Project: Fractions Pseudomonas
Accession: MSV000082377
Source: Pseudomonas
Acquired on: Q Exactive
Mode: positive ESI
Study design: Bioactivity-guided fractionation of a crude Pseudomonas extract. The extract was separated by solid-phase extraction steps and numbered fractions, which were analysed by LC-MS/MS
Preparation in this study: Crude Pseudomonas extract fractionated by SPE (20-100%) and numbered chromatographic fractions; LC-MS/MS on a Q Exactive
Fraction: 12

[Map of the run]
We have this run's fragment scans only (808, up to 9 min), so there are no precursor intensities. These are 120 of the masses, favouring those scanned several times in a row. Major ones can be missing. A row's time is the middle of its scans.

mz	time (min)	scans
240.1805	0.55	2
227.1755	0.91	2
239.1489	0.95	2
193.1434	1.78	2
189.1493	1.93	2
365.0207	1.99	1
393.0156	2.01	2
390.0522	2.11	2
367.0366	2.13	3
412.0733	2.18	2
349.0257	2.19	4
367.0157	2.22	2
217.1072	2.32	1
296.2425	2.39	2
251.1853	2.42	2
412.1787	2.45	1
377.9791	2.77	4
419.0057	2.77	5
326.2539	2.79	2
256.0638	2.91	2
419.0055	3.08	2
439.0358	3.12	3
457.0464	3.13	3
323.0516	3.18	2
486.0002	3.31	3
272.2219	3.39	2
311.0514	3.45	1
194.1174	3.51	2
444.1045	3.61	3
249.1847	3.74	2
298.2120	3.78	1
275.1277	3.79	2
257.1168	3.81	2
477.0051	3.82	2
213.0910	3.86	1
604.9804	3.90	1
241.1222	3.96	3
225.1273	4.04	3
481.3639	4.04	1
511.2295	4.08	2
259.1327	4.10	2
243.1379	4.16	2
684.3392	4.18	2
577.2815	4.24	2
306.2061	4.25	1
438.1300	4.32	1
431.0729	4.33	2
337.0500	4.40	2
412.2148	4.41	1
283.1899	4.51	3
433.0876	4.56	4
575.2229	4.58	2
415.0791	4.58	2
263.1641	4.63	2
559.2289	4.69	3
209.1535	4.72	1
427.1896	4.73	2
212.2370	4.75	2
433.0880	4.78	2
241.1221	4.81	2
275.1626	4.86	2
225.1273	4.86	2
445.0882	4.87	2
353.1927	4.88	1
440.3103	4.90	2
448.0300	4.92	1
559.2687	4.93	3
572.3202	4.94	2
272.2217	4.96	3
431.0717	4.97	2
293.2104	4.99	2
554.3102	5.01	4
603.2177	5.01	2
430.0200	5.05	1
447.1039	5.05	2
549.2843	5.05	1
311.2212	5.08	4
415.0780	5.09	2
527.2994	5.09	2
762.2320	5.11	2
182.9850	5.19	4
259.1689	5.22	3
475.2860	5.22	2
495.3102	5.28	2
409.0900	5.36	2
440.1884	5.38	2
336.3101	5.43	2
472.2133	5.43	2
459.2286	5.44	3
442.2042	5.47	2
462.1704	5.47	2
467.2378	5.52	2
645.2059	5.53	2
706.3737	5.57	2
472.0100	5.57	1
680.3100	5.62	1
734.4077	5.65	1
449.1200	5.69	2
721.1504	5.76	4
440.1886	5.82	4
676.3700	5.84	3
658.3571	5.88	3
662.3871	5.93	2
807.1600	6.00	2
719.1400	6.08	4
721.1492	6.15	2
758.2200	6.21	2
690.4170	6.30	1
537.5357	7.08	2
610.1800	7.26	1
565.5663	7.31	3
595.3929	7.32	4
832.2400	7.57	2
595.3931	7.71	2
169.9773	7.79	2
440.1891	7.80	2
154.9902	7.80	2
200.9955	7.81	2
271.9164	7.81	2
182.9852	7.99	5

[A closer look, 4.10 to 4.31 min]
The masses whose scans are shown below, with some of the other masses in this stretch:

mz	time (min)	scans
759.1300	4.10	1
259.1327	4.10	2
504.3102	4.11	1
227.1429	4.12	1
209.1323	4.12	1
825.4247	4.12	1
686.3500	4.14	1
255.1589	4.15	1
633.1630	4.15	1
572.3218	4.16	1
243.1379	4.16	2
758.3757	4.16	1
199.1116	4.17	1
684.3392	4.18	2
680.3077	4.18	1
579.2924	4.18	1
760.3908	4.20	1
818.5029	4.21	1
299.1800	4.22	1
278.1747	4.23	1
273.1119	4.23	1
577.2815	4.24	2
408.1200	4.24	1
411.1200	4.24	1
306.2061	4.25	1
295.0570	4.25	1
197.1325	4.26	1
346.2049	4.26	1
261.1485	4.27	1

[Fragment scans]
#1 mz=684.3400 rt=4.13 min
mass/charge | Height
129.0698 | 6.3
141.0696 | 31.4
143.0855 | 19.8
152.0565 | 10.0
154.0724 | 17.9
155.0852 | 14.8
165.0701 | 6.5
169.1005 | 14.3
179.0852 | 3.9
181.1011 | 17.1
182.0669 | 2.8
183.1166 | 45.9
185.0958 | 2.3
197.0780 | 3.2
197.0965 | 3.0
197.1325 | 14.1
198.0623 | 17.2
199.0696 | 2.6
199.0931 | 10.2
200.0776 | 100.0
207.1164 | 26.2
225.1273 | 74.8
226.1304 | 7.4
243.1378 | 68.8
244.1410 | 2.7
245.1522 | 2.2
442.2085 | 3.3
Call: Small ions: 169.1005 C13H13+, 155.0852 C12H11+, 143.0855 C11H11+, 141.0696 C11H9+, 129.0698 C10H9+.

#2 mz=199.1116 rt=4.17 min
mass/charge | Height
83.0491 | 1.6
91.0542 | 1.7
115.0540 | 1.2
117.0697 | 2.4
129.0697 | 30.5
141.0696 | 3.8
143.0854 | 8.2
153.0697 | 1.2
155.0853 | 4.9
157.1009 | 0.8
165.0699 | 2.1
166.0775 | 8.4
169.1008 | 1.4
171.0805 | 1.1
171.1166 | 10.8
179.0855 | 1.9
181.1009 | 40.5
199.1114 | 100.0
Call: The ion is C14H15O+.
Peak formulas, by exact mass: 91.0542: C7H7+ | 117.0697: C9H9+ | 129.0697: C10H9+ | 141.0696: C11H9+ | 143.0854: C11H11+ | 155.0853: C12H11+ | 165.0699: C13H9+ | 166.0775: C13H10+• | 171.1166: C13H15+ | 181.1009: C14H13+ | 199.1114: C14H15O+ (precursor)

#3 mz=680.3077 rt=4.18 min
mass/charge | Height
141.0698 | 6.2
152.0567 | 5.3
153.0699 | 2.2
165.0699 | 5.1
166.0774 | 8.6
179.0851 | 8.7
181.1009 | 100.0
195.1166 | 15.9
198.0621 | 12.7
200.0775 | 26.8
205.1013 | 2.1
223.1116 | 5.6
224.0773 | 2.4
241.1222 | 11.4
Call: Tentative composition C38H42N5O7+.
Peak formulas, by exact mass: 141.0698: C11H9+ | 152.0567: C5H6N5O+ | 165.0699: C13H9+ | 179.0851: C14H11+ | 181.1009: C14H13+ | 195.1166: C15H15+ | 198.0621: C6H8N5O3+ | 200.0775: C6H10N5O3+ | 223.1116: C16H15O+ | 241.1222: C16H17O2+

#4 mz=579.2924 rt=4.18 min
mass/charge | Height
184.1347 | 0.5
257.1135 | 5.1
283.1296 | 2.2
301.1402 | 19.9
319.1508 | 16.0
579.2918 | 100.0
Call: The ion is C32H44NaO8+.
Peak formulas, by exact mass: 257.1135: C14H18NaO3+ | 283.1296: C16H20NaO3+ | 301.1402: C16H22NaO4+ | 319.1508: C16H24NaO5+ | 579.2918: C32H44NaO8+ (precursor)

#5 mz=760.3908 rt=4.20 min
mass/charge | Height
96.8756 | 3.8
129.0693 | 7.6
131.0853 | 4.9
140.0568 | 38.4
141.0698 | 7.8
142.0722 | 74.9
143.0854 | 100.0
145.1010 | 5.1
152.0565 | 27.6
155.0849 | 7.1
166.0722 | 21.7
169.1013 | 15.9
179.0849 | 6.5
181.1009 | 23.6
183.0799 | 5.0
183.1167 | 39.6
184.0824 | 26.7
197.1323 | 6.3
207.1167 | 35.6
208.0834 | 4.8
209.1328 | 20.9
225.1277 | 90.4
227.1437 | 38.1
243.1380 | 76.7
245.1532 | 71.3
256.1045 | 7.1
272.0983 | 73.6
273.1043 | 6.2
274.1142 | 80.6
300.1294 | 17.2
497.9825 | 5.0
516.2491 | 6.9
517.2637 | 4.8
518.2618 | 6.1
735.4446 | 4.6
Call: Small ions: 169.1013 C13H13+, 155.0849 C12H11+, 145.1010 C11H13+, 143.0854 C11H11+, 141.0698 C11H9+, 129.0693 C10H9+.

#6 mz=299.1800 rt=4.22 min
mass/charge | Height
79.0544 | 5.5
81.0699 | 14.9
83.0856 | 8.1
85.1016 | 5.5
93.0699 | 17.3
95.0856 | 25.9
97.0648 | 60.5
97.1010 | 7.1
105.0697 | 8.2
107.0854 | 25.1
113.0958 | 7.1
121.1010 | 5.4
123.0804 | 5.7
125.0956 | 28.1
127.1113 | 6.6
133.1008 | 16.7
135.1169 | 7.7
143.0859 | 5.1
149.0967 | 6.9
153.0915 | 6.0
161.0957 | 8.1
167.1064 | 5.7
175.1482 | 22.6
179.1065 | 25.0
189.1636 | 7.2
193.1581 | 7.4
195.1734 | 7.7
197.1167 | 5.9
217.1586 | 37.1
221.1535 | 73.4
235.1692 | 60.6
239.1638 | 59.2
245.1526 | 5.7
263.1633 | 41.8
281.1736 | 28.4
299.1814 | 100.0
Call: Small ions: 153.0915 C9H13O2+, 149.0967 C10H13O+, 143.0859 C11H11+, 135.1169 C10H15+, 133.1008 C10H13+, 123.0804 C8H11O+, 121.1010 C9H13+, 107.0854 C8H11+, 105.0697 C8H9+, 97.1010 C7H13+, 97.0648 C6H9O+, 95.0856 C7H11+, 93.0699 C7H9+, 85.1016 C6H13+, 83.0856 C6H11+, 81.0699 C6H9+, 79.0544 C6H7+.

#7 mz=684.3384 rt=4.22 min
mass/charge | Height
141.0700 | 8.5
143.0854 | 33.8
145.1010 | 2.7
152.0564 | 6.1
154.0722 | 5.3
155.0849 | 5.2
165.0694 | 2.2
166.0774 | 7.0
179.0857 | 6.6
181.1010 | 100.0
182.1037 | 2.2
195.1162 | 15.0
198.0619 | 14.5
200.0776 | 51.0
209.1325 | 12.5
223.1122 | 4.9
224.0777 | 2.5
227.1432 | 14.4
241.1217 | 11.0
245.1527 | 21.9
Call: Tentative composition C38H46N5O7+.
Peak formulas, by exact mass: 141.0700: C11H9+ | 143.0854: C11H11+ | 152.0564: C5H6N5O+ | 154.0722: C5H8N5O+ | 155.0849: C12H11+ | 179.0857: C14H11+ | 181.1010: C14H13+ | 195.1162: C15H15+ | 198.0619: C6H8N5O3+ | 200.0776: C6H10N5O3+ | 209.1325: C16H17+ | 223.1122: C16H15O+ | 227.1432: C16H19O+ | 241.1217: C16H17O2+ | 245.1527: C16H21O2+

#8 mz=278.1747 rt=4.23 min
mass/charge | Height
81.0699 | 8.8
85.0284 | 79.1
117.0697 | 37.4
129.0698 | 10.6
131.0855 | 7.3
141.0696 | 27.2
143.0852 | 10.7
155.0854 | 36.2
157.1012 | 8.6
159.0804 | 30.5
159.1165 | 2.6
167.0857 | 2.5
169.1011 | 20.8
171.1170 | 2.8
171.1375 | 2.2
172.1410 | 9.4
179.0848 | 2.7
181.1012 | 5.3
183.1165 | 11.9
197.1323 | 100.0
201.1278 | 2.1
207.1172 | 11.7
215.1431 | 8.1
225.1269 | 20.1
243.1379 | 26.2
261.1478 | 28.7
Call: C16H24NO3+; most likely C16H20O3 as [M+NH4]+. No structure assigned.
Peak formulas, by exact mass: 81.0699: C6H9+ | 85.0284: C4H5O2+ | 117.0697: C9H9+ | 129.0698: C10H9+ | 131.0855: C10H11+ | 141.0696: C11H9+ | 143.0852: C11H11+ | 157.1012: C12H13+ | 159.0804: C11H11O+ | 169.1011: C13H13+ | 181.1012: C14H13+ | 183.1165: C14H15+ | 197.1323: C15H17+ | 207.1172: C16H15+ | 215.1431: C15H19O+ | 225.1269: C16H17O+ | 243.1379: C16H19O2+ | 261.1478: C16H21O3+

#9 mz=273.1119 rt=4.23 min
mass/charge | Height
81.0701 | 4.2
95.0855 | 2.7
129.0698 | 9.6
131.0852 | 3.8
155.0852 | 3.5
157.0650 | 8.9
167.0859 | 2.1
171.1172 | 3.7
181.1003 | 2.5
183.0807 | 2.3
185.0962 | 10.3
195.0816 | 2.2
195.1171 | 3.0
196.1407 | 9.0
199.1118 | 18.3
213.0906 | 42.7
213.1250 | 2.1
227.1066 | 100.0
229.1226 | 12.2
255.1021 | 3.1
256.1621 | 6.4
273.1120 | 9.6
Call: The ion is C16H17O4+.
Peak formulas, by exact mass: 81.0701: C6H9+ | 129.0698: C10H9+ | 157.0650: C11H9O+ | 185.0962: C13H13O+ | 199.1118: C14H15O+ | 213.0906: C14H13O2+ | 227.1066: C15H15O2+ | 229.1226: C15H17O2+ | 273.1120: C16H17O4+ (precursor)

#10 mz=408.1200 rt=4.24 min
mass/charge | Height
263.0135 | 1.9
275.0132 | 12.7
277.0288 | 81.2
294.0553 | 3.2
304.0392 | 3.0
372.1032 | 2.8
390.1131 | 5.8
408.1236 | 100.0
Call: Formula candidates: C16H23N3NaO6S+ 0.12.

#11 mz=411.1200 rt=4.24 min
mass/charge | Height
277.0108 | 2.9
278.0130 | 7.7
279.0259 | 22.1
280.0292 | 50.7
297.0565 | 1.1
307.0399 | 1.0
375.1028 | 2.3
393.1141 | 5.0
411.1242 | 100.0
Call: Formula candidates: C16H24N2NaO7S+ 0.10.

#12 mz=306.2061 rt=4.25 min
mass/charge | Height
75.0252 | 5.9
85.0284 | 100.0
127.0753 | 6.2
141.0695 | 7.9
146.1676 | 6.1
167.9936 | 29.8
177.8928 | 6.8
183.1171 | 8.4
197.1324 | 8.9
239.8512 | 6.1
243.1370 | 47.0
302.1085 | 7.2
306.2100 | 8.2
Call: The ion is C18H28NO3+. This scan alone may not settle the call.
Peak formulas, by exact mass: 85.0284: C4H5O2+ | 127.0753: C7H11O2+ | 141.0695: C11H9+ | 197.1324: C15H17+ | 243.1370: C16H19O2+

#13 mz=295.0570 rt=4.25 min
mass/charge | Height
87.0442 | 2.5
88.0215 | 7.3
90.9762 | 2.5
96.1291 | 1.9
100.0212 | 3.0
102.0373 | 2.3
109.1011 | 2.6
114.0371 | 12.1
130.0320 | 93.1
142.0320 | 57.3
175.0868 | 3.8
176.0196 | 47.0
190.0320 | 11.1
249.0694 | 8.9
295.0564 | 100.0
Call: C13H15N2O2S2+; most likely C13H14N2O2S2 as [M+H]+. No structure assigned.
Chance of each structure for C13H14N2O2S2 [M+H]+: CN1C(=O)CSC1C1CSC(c2ccccc2O)=N1 (in silico): 19% | none of these: 81%
Peak formulas, by exact mass: 88.0215: C3H6NS+ | 114.0371: C5H8NS+ | 130.0320: C5H8NOS+ | 142.0320: C6H8NOS+ | 175.0868: C10H11N2O+ | 176.0196: C6H10NOS2+ | 190.0320: C10H8NOS+ | 249.0694: C12H13N2O2S+ | 295.0564: C13H15N2O2S2+ (precursor)

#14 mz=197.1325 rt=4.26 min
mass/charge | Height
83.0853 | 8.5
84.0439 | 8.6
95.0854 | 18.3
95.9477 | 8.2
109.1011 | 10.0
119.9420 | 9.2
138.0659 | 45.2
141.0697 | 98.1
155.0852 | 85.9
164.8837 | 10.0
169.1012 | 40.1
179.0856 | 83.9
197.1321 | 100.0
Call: The ion is C15H17+. Possibly formed in the source.
Peak formulas, by exact mass: 83.0853: C6H11+ | 95.0854: C7H11+ | 109.1011: C8H13+ | 141.0697: C11H9+ | 155.0852: C12H11+ | 169.1012: C13H13+ | 197.1321: C15H17+ (precursor)

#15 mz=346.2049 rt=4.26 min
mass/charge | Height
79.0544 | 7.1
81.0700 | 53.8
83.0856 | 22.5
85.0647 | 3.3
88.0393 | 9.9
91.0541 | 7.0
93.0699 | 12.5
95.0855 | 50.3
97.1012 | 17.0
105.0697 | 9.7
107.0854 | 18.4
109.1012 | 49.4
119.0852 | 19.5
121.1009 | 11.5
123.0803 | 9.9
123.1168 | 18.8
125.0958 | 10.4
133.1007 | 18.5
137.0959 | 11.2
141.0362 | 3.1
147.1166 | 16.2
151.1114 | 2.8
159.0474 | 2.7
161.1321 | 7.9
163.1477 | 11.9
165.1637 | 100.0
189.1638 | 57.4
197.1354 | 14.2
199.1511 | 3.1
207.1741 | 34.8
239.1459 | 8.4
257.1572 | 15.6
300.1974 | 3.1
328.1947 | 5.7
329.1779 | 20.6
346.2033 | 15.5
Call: The ion is C17H32NO4S+.
Peak formulas, by exact mass: 79.0544: C6H7+ | 81.0700: C6H9+ | 83.0856: C6H11+ | 88.0393: C3H6NO2+ | 91.0541: C7H7+ | 93.0699: C7H9+ | 95.0855: C7H11+ | 97.1012: C7H13+ | 105.0697: C8H9+ | 107.0854: C8H11+ | 109.1012: C8H13+ | 119.0852: C9H11+ | 121.1009: C9H13+ | 123.0803: C8H11O+ | 123.1168: C9H15+ | 125.0958: C8H13O+ | 133.1007: C10H13+ | 137.0959: C9H13O+ | 147.1166: C11H15+ | 161.1321: C12H17+ | 163.1477: C12H19+ | 165.1637: C12H21+ | 189.1638: C14H21+ | 197.1354: C12H21S+ | 207.1741: C14H23O+ | 239.1459: C14H23OS+ | 257.1572: C14H25O2S+ | 328.1947: C17H30NO3S+ | 329.1779: C17H29O4S+ | 346.2033: C17H32NO4S+ (precursor)

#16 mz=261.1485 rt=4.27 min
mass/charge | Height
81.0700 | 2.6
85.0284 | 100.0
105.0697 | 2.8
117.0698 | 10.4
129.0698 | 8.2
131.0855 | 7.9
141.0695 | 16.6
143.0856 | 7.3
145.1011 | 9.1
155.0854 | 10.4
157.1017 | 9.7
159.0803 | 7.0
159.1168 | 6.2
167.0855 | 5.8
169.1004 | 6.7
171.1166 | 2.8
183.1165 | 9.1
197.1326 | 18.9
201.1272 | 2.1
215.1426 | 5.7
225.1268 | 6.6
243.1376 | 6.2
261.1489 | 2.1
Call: Elutes with scan 8, and the two masses fit one molecule, C16H20O3, as [M+NH4]+ there and [M+H]+ here. So this ion is probably C16H21O3+.
Peak formulas, by exact mass: 85.0284: C4H5O2+ | 117.0698: C9H9+ | 129.0698: C10H9+ | 131.0855: C10H11+ | 141.0695: C11H9+ | 143.0856: C11H11+ | 145.1011: C11H13+ | 155.0854: C12H11+ | 157.1017: C12H13+ | 159.0803: C11H11O+ | 159.1168: C12H15+ | 167.0855: C13H11+ | 169.1004: C13H13+ | 183.1165: C14H15+ | 197.1326: C15H17+ | 215.1426: C15H19O+ | 225.1268: C16H17O+ | 243.1376: C16H19O2+ | 261.1489: C16H21O3+ (precursor)

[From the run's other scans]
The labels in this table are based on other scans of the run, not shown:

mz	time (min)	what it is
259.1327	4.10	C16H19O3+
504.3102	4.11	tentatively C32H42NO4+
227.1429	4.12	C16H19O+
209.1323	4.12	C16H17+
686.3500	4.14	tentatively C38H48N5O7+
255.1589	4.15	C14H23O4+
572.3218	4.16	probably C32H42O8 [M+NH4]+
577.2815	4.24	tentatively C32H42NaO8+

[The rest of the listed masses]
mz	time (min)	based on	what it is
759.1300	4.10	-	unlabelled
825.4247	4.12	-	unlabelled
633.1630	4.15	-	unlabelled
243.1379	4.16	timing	probably [M+H-H2O]+ of the molecule that gives 278.1747 (C16H20O3)
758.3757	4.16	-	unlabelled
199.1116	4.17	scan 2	C14H15O+
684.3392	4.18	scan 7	tentatively C38H46N5O7+
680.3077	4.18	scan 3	tentatively C38H42N5O7+
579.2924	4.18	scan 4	C32H44NaO8+
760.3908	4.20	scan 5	unlabelled
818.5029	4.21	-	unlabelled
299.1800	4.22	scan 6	unlabelled
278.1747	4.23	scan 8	probably C16H20O3 [M+NH4]+
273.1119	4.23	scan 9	C16H17O4+
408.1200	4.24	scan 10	unlabelled
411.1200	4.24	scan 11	unlabelled
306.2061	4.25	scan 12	probably C18H28NO3+
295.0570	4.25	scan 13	probably C13H14N2O2S2 [M+H]+
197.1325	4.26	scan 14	probably C15H17+
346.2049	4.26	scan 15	C17H32NO4S+
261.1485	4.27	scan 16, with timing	probably [M+H]+ of the molecule that gives 278.1747 (C16H20O3)

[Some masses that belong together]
- At 4.23 min, 3 masses probably come from one molecule, C16H20O3: 278.1747 [M+NH4]+, 261.1485 [M+H]+ and 243.1379 [M+H-H2O]+.